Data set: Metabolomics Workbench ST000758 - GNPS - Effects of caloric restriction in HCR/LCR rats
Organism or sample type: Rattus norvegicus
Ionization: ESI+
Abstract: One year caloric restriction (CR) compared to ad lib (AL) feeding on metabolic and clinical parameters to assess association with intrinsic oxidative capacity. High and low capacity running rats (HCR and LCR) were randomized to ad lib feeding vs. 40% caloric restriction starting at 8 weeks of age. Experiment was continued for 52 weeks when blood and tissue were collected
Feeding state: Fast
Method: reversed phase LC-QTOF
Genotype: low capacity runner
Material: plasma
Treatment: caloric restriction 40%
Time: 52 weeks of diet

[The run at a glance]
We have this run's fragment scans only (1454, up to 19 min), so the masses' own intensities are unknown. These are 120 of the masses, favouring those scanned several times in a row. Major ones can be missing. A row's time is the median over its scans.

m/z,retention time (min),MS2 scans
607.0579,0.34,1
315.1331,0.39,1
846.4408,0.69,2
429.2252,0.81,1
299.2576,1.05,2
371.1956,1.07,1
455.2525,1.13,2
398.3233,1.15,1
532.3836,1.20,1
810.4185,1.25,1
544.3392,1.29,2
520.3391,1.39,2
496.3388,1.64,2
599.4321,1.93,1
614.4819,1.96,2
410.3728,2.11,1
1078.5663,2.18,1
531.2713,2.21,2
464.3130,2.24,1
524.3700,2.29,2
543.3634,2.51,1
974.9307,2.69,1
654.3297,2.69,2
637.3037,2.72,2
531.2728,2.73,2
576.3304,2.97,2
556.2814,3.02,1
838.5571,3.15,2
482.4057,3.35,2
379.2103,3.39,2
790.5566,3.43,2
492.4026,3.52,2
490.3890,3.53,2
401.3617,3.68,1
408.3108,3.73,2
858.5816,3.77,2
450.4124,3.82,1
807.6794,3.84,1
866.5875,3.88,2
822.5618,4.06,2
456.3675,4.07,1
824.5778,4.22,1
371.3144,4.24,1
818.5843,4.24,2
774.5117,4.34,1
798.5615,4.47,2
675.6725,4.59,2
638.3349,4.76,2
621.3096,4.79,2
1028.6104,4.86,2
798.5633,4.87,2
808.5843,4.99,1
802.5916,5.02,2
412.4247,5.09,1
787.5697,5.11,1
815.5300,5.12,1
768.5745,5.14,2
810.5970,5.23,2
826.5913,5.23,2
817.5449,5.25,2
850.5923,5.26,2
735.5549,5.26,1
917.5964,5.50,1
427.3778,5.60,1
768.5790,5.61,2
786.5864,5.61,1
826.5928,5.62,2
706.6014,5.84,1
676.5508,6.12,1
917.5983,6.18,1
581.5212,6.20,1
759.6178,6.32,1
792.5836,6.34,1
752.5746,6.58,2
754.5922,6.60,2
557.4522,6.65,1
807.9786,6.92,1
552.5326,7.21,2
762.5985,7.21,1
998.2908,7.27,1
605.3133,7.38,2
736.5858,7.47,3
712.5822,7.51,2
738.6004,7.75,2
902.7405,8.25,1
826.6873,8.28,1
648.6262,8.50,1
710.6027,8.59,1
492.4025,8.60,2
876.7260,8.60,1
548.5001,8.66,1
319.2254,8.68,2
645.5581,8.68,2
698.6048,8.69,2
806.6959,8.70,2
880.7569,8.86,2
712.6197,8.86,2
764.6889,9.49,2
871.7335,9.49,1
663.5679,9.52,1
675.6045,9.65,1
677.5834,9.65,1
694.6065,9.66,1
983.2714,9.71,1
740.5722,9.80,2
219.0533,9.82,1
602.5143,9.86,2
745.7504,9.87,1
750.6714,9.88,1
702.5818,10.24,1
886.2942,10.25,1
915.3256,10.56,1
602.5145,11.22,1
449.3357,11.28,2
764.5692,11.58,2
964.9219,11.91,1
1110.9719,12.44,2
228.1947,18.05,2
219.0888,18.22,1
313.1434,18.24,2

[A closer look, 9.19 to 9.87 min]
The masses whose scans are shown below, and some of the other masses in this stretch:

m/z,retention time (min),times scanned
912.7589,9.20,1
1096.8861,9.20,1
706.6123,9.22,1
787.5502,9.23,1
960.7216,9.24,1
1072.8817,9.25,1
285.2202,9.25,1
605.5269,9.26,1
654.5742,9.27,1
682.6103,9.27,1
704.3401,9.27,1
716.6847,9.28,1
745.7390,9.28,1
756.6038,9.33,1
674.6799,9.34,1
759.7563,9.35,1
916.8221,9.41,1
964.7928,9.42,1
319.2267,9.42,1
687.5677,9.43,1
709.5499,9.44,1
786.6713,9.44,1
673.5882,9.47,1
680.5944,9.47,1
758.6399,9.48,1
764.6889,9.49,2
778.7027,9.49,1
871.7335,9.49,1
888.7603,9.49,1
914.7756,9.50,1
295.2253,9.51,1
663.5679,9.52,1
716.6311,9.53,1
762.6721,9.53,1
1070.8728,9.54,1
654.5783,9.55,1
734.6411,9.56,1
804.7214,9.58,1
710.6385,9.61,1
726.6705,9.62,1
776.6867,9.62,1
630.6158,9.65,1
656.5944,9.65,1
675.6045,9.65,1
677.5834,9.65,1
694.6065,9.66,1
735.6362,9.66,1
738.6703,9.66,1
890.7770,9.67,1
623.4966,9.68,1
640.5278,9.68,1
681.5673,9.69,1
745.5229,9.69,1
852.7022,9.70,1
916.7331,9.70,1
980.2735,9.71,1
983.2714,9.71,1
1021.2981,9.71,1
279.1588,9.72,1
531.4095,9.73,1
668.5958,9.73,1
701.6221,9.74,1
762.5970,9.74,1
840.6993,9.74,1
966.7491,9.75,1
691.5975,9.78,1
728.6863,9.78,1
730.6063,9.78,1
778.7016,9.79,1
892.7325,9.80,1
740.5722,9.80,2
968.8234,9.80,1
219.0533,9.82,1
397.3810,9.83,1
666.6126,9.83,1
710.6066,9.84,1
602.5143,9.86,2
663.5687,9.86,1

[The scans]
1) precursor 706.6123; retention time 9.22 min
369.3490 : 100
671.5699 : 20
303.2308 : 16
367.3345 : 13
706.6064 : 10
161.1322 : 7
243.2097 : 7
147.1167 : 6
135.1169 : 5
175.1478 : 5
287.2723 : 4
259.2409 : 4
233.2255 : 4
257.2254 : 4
Lipid CE 20:4;O (C47H76O3, [M+NH4]+); chains and positions are not fixed.
Peak assignments:
  135.1169 = C10H15+
  147.1167 = C11H15+
  161.1322 = C12H17+
  175.1478 = C13H19+
  233.2255 = C17H29+
  243.2097 = C18H27+
  257.2254 = C19H29+
  259.2409 = C19H31+
  287.2723 = C21H35+
  303.2308 = C20H31O2+
  367.3345 = C27H43+
  369.3490 = C27H45+
  671.5699 = C47H75O2+ (loss of H2O + NH3)
  706.6064 = precursor

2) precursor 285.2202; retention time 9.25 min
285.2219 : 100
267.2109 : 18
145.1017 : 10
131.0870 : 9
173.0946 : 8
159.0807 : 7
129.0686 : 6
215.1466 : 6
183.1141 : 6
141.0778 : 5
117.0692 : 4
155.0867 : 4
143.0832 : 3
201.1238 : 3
Composition C20H29O+; not identified further.
Peak assignments:
  117.0692 = C9H9+
  129.0686 = C10H9+
  145.1017 = C11H13+
  155.0867 = C12H11+
  159.0807 = C11H11O+
  173.0946 = C12H13O+
  267.2109 = C20H27+ (loss of H2O)
  285.2219 = precursor

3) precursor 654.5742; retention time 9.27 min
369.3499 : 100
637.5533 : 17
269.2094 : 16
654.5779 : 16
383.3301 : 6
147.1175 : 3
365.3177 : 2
Ion C43H76NO3+, likely [M+NH4]+ of C43H72O3; structure open.
Peak assignments:
  269.2094 = C16H29O3+
  369.3499 = C27H45+
  383.3301 = C27H43O+
  637.5533 = C43H73O3+ (loss of NH3)
  654.5779 = precursor

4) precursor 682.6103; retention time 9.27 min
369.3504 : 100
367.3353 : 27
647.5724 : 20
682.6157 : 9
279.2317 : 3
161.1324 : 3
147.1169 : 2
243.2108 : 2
Lipid CE 18:2;O (C45H76O3, [M+NH4]+); chains and positions are not fixed.
Peak assignments:
  367.3353 = C27H43+
  369.3504 = C27H45+
  647.5724 = C45H75O2+ (loss of H2O + NH3)
  682.6157 = precursor

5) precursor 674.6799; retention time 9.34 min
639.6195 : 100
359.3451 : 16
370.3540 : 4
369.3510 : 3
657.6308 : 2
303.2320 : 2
Likely inorganic or metal-containing ion.

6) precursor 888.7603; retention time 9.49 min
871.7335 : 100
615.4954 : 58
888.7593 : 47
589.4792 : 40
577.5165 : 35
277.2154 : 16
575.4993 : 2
Ion C55H102NO7+, likely [M+NH4]+ of C55H98O7; structure open.
Peak assignments:
  277.2154 = C18H29O2+
  577.5165 = C37H69O4+
  589.4792 = C37H65O5+
  615.4954 = C39H67O5+
  871.7335 = C55H99O7+ (loss of NH3)
  888.7593 = precursor

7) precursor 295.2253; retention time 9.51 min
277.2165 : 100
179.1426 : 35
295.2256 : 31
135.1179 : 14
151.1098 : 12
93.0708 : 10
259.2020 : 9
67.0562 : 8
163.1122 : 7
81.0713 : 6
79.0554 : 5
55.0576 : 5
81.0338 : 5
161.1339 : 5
Composition C18H31O3+; not identified further.
Peak assignments:
  79.0554 = C6H7+
  81.0338 = C5H5O+
  93.0708 = C7H9+
  135.1179 = C10H15+
  163.1122 = C11H15O+
  179.1426 = C12H19O+
  277.2165 = C18H29O2+ (loss of H2O)
  295.2256 = precursor

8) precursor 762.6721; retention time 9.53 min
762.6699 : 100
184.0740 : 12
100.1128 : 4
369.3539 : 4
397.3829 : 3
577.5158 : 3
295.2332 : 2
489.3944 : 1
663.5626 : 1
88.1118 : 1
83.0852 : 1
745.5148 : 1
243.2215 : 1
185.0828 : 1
Small ions: 100.1128 C6H14N+, 88.1118 C5H14N+, 83.0852 C6H11+.

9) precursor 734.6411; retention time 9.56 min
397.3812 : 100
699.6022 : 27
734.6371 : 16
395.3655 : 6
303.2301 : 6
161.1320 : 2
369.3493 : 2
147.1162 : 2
Ion C49H84NO3+, likely [M+NH4]+ of C49H80O3; structure open.
Peak assignments:
  303.2301 = C20H31O2+
  395.3655 = C29H47+
  397.3812 = C29H49+
  699.6022 = C49H79O2+ (loss of H2O + NH3)
  734.6371 = precursor
Possible structures for C49H80O3 [M+NH4]+ (probability):
  CCCCCC=CCC=CCC=CC=CC(O)CCCC(=O)OC1CCC2(C)C(=CCC3C2CCC2(C)C(C(C)CCC(CC)C(C)C)CCC32)C1 (in silico), p=6%
  CCCCCC(O)C=CC=CCC=CCC=CCCCC(=O)OC1CCC2(C)C(=CCC3C2CCC2(C)C(C(C)CCC(CC)C(C)C)CCC32)C1 (in silico), p=4%
  something else, p=90%

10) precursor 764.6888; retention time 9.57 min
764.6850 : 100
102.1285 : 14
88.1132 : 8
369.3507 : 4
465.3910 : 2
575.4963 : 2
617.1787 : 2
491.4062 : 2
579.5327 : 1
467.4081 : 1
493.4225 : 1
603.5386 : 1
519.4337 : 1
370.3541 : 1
Small ions: 102.1285 C6H16N+, 88.1132 C5H14N+.

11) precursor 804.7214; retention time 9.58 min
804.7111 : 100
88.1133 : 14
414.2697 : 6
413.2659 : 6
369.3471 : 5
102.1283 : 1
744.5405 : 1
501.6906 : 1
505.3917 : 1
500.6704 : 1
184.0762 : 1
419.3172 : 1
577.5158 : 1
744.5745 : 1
Small ions: 102.1283 C6H16N+, 88.1133 C5H14N+.

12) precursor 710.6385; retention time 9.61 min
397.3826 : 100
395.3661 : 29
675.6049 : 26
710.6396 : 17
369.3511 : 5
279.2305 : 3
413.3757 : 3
Ion C47H84NO3+, likely [M+NH4]+ of C47H80O3; structure open.
Peak assignments:
  369.3511 = C27H45+
  395.3661 = C29H47+
  397.3826 = C29H49+
  675.6049 = C47H79O2+ (loss of H2O + NH3)
  710.6396 = precursor
Possible structures for C47H80O3 [M+NH4]+ (probability):
  CCC=CCC=CCC=CCCCCCCCC(=O)OC1(O)CCCC2CCC3C4CCC(C(C)CCC(CC)C(C)C)C4(C)CCC3C21C, p=7%
  CCCCCC=CC=CC(O)CCCCCCCC(=O)OC1CCC2(C)C(=CCC3C2CCC2(C)C(C(C)CCC(CC)C(C)C)CCC32)C1 (in silico), p=6%
  CCCCCC(O)C=CC=CCCCCCCCC(=O)OC1CCC2(C)C(=CCC3C2CCC2(C)C(C(C)CCC(CC)C(C)C)CCC32)C1 (in silico), p=5%
  CCCCCC1OC1CC=CCCCCCCCC(=O)OC1CCC2(C)C(=CCC3C2CCC2(C)C(C(C)CCC(CC)C(C)C)CCC32)C1 (in silico), p=4%
  something else, p=78%

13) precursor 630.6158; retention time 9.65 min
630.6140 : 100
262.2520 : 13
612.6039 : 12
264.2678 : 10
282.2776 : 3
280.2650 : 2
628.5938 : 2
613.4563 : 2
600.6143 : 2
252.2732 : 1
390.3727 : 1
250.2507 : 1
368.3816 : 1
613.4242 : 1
[M+H-H2O]+ of Cer 42:2;O2, C42H81NO3 (rule-based lipid annotation).
Peak assignments:
  250.2507 = C17H32N+
  262.2520 = C18H32N+
  264.2678 = C18H34N+
  280.2650 = C18H34NO+
  282.2776 = C18H36NO+
  390.3727 = C26H48NO+
  612.6039 = C42H78NO+ (loss of H2O)
  630.6140 = precursor

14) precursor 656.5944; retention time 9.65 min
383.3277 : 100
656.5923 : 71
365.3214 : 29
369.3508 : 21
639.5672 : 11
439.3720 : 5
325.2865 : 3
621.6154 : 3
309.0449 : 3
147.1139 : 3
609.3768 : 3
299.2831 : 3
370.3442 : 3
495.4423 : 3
Ion formula probably C43H78NO3+. A better scan would help confirm this.
Peak assignments:
  369.3508 = C27H45+
  383.3277 = C27H43O+
  639.5672 = C43H75O3+ (loss of NH3)
  656.5923 = precursor

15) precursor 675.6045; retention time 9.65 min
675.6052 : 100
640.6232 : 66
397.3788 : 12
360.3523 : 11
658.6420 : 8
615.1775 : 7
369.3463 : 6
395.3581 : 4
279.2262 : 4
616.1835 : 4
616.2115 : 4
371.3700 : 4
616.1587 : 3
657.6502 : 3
Ion formula probably C47H79O2+. A better scan would help confirm this.

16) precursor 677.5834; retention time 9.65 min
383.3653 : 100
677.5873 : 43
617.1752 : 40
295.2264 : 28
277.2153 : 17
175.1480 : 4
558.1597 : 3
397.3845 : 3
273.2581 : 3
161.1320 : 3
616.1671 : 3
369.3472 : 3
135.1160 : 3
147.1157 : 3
Ion C46H77O3+, likely [M+H]+ of C46H76O3; structure open.
Peak assignments:
  277.2153 = C18H29O2+
  295.2264 = C18H31O3+
  383.3653 = C28H47+
  677.5873 = precursor
Possible structures for C46H76O3 [M+H]+ (probability):
  CCCCCc1oc(CCCCCCC(=O)OC2CCC3(C)C(=CCC4C3CCC3(C)C(C(C)CCCCC(C)C)CCC43)C2)c(C)c1C (in silico), p=7%
  CCCCCC(=O)C=CC=CCCCCCCCC(=O)OC1CCC2(C)C(=CCC3C2CCC2(C)C(C(C)CCCCC(C)C)CCC32)C1 (in silico), p=3%
  something else, p=90%

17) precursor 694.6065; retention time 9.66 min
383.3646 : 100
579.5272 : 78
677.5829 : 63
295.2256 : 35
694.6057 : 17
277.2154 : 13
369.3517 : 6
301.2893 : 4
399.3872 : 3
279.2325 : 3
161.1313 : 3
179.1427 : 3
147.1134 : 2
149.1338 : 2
Elutes with scan 16, and the two masses fit one molecule, C46H76O3, as [M+H]+ there and [M+NH4]+ here. That would make the ion C46H80NO3+.
Peak assignments:
  277.2154 = C18H29O2+
  295.2256 = C18H31O3+
  369.3517 = C27H45+
  383.3646 = C28H47+
  677.5829 = C46H77O3+ (loss of NH3)
  694.6057 = precursor
Possible structures for C46H76O3 [M+NH4]+ (probability):
  CCCCCc1oc(CCCCCCC(=O)OC2CCC3(C)C(=CCC4C3CCC3(C)C(C(C)CCCCC(C)C)CCC43)C2)c(C)c1C (in silico), p=11%
  CCCCCCc1cc(C)c(CCCCCCC(=O)OC2CCC3(C)C(=CCC4C3CCC3(C)C(C(C)CCCCC(C)C)CCC43)C2)o1 (in silico), p=4%
  something else, p=85%

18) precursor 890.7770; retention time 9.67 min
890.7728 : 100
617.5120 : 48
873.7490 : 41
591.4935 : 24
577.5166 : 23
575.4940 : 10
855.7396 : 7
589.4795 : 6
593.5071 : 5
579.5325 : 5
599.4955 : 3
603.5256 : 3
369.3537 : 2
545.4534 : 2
Composition C55H104NO7+; not identified further. Likely class: Glycerolipids.
Peak assignments:
  369.3537 = C27H45+
  577.5166 = C37H69O4+
  579.5325 = C37H71O4+
  589.4795 = C37H65O5+
  591.4935 = C37H67O5+
  617.5120 = C39H69O5+
  855.7396 = C55H99O6+ (loss of H2O + NH3)
  873.7490 = C55H101O7+ (loss of NH3)
  890.7728 = precursor

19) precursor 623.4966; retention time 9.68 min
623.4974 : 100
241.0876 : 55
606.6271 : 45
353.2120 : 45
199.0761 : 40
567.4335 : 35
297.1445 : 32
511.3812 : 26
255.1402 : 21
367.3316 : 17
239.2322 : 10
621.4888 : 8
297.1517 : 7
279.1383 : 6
Ion formula probably C41H67O4+. This ion alone may not settle the call.

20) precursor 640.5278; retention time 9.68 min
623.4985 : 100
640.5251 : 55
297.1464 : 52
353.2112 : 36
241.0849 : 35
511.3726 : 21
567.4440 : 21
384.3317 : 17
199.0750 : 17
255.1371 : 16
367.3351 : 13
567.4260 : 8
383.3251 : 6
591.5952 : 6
Ion C41H70NO4+, likely [M+NH4]+ of C41H66O4; structure open.
Peak assignments:
  199.0750 = C13H11O2+
  241.0849 = C15H13O3+
  255.1371 = C17H19O2+
  297.1464 = C19H21O3+
  367.3351 = C27H43+
  567.4440 = C37H59O4+ (loss of C4H11N)
  623.4985 = C41H67O4+ (loss of NH3)
  640.5251 = precursor

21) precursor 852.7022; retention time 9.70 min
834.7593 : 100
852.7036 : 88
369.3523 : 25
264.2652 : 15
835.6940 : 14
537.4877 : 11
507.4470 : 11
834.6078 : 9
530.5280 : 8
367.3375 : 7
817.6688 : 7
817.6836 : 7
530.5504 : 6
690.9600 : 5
Ion formula probably C54H94NO6+.

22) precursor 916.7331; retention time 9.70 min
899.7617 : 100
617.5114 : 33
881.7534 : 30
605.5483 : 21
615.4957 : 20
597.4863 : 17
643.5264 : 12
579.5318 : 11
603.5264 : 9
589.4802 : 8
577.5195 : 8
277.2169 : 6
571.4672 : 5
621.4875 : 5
Composition C59H98NO6+; not identified further.

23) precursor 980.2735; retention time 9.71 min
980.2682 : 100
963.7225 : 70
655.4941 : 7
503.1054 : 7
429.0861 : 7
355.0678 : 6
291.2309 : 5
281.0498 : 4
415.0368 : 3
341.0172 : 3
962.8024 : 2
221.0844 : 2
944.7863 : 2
Likely siloxane background ion. A better scan would help confirm this.

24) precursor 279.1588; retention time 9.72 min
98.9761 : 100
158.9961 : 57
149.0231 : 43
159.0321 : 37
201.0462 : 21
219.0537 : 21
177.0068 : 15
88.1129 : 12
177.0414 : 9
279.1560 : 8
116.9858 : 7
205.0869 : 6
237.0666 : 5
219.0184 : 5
Likely calcium adduct ion: CaC10H27N2O4+.

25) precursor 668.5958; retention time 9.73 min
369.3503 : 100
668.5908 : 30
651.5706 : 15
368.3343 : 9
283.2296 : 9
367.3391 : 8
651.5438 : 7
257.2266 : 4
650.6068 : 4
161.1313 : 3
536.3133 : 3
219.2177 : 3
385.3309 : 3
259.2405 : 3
A weak lead: CE 17:2;O, C44H74O3, [M+NH4]+.
Peak assignments:
  257.2266 = C19H29+
  369.3503 = C27H45+
  651.5706 = C44H75O3+ (loss of NH3)
  668.5908 = precursor

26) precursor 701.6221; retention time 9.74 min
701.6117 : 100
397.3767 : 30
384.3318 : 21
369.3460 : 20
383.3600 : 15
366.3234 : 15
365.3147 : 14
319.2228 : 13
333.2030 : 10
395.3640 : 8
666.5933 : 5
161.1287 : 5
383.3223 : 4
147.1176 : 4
Ion formula probably C49H81O2+. A better scan would help confirm this.

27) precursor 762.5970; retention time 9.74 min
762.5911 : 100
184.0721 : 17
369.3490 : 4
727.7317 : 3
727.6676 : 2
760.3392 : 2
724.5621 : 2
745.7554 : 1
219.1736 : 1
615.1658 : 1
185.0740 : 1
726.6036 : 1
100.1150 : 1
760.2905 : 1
Lipid: PC 34:0 (C42H84NO8P, [M+H]+). Only the total of carbons and double bonds is known.
Peak assignments:
  184.0721 = C5H15NO4P+
  219.1736 = C15H23O+
  369.3490 = C27H45+

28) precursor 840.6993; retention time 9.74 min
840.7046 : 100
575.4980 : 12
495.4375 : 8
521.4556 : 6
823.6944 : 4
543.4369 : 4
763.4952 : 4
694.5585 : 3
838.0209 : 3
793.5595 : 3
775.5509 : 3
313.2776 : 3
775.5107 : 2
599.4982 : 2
Ion formula probably C53H94NO6+.
Peak assignments:
  495.4375 = C31H59O4+
  521.4556 = C33H61O4+
  543.4369 = C35H59O4+
  575.4980 = C37H67O4+
  599.4982 = C39H67O4+
  840.7046 = precursor

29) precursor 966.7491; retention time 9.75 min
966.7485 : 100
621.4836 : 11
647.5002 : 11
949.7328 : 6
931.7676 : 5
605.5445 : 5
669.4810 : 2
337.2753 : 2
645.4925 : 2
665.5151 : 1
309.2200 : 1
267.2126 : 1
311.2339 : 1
Lipid: TG 60:13 (C63H96O6, [M+NH4]+).
Peak assignments:
  267.2126 = C20H27+
  309.2200 = C22H29O+
  337.2753 = C21H37O3+
  621.4836 = C41H65O4+
  645.4925 = C43H65O4+
  647.5002 = C43H67O4+
  665.5151 = C43H69O5+
  949.7328 = C63H97O6+ (loss of NH3)
  966.7485 = precursor

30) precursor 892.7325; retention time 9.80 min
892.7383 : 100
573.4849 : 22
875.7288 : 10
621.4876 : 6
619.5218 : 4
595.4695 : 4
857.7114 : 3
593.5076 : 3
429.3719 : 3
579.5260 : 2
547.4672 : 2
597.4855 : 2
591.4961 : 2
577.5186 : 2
Composition C57H98NO6+; not identified further.
Peak assignments:
  429.3719 = C29H49O2+
  547.4672 = C35H63O4+
  573.4849 = C37H65O4+
  577.5186 = C37H69O4+
  591.4961 = C37H67O5+
  595.4695 = C39H63O4+
  597.4855 = C39H65O4+
  621.4876 = C41H65O4+
  892.7383 = precursor

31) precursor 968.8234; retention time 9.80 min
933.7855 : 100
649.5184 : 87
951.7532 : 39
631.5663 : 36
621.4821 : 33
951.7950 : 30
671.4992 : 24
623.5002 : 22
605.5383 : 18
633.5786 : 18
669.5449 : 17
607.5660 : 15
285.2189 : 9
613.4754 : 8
Ion formula probably C61H110NO7+.
Peak assignments:
  285.2189 = C20H29O+
  607.5660 = C39H75O4+
  623.5002 = C41H67O4+
  631.5663 = C41H75O4+
  633.5786 = C41H77O4+
  669.5449 = C43H73O5+
  933.7855 = C61H105O6+ (loss of H2O + NH3)
  951.7950 = C61H107O7+ (loss of NH3)

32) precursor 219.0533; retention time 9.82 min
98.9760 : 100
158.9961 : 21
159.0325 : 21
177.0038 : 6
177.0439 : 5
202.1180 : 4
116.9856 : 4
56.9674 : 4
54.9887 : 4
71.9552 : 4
Likely metal adduct ion.

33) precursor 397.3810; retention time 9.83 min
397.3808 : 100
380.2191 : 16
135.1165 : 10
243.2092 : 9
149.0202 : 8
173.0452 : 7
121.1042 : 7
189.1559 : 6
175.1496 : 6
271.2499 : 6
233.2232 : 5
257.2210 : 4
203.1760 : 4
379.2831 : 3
Ion formula probably C29H49+.

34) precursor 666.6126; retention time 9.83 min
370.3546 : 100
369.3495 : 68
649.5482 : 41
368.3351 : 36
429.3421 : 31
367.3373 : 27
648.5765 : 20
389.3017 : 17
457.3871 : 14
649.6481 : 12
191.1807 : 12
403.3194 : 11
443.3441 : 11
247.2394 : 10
[M+NH4]+ of CE 18:2, C45H76O2 (rule-based lipid annotation).
Peak assignments:
  191.1807 = C14H23+
  367.3373 = C27H43+
  369.3495 = C27H45+

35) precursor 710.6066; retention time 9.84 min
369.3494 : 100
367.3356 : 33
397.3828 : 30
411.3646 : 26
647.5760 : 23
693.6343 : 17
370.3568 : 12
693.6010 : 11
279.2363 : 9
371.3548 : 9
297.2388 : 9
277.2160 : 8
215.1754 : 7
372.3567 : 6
Ion formula probably C46H80NO4+.
Peak assignments:
  277.2160 = C18H29O2+
  367.3356 = C27H43+
  369.3494 = C27H45+
  397.3828 = C29H49+
  411.3646 = C29H47O+
  647.5760 = C45H75O2+ (loss of CH5NO2)

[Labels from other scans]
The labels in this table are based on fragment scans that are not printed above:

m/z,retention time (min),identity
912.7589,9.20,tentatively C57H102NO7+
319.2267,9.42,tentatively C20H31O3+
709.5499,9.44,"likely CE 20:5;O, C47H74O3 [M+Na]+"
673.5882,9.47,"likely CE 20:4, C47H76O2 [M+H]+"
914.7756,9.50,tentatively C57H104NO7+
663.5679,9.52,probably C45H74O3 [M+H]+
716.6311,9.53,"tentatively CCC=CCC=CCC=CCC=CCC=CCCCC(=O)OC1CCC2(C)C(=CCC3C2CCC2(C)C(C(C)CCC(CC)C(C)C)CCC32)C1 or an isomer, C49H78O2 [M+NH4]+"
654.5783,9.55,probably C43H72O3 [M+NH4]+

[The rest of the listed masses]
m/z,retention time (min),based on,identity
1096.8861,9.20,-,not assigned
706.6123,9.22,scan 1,"CE 20:4;O, C47H76O3 [M+NH4]+"
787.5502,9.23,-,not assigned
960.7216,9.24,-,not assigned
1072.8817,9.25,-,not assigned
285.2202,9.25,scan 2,C20H29O+
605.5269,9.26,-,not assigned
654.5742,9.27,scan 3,probably C43H72O3 [M+NH4]+
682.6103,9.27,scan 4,"CE 18:2;O, C45H76O3 [M+NH4]+"
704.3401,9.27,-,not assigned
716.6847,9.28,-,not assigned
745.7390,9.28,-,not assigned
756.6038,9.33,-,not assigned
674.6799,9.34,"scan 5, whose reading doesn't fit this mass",not assigned
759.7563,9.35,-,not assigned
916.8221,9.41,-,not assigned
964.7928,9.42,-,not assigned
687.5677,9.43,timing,probably [M+H]+ of the molecule that gives 709.5499 (likely CE 20:5;O)
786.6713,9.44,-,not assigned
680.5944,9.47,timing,probably [M+NH4]+ of the molecule that gives 663.5679 (C45H74O3)
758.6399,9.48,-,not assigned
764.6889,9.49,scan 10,not assigned
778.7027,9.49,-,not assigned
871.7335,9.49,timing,probably [M+H]+ of the molecule that gives 888.7603 (C55H98O7)
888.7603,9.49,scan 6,probably C55H98O7 [M+NH4]+
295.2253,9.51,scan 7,C18H31O3+
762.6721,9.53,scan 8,not assigned
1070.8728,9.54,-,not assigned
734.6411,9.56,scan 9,probably C49H80O3 [M+NH4]+
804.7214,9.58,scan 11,not assigned
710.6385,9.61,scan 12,probably C47H80O3 [M+NH4]+
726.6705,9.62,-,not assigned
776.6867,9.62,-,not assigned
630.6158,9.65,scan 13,"Cer 42:2;O2, C42H81NO3 [M+H-H2O]+"
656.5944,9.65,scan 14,tentatively C43H78NO3+
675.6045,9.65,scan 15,tentatively C47H79O2+
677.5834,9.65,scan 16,probably C46H76O3 [M+H]+
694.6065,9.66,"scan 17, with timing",probably [M+NH4]+ of the molecule that gives 677.5834 (C46H76O3)
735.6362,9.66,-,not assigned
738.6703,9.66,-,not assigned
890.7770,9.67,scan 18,C55H104NO7+
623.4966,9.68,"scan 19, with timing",probably [M+H]+ of the molecule that gives 640.5278 (C41H66O4)
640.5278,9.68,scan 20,probably C41H66O4 [M+NH4]+
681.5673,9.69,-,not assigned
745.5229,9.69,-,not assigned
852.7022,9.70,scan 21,tentatively C54H94NO6+
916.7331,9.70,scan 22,probably C59H98NO6+
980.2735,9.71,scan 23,probably a siloxane background ion
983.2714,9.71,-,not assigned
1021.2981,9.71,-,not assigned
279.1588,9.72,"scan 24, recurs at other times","probably a calcium adduct ion (perhaps background, or a peak's tail)"
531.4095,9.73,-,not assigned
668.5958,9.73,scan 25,"tentatively CE 17:2;O, C44H74O3 [M+NH4]+"
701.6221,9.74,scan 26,tentatively C49H81O2+
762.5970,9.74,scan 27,"PC 34:0, C42H84NO8P [M+H]+"
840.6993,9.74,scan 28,tentatively C53H94NO6+
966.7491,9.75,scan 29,"TG 60:13, C63H96O6 [M+NH4]+"
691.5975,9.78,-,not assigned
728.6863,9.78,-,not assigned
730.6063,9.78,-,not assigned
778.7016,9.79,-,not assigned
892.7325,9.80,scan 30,C57H98NO6+
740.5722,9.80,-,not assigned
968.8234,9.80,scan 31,tentatively C61H110NO7+
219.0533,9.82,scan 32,probably a metal adduct ion
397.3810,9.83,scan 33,tentatively C29H49+
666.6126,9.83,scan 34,"CE 18:2, C45H76O2 [M+NH4]+"
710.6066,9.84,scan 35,tentatively C46H80NO4+
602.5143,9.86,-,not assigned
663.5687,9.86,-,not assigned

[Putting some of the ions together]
- At 9.44 min, 2 masses probably come from one molecule, likely CE 20:5;O (C47H74O3): 709.5499 [M+Na]+ and 687.5677 [M+H]+.
- At 9.49 min, 2 masses probably come from one molecule, C55H98O7: 888.7603 [M+NH4]+ and 871.7335 [M+H]+.
- At 9.52 min, 2 masses probably come from one molecule, C45H74O3: 663.5679 [M+H]+ and 680.5944 [M+NH4]+.
- At 9.65 min, 2 masses probably come from one molecule, C46H76O3: 677.5834 [M+H]+ and 694.6065 [M+NH4]+.
- At 9.68 min, 2 masses probably come from one molecule, C41H66O4: 640.5278 [M+NH4]+ and 623.4966 [M+H]+.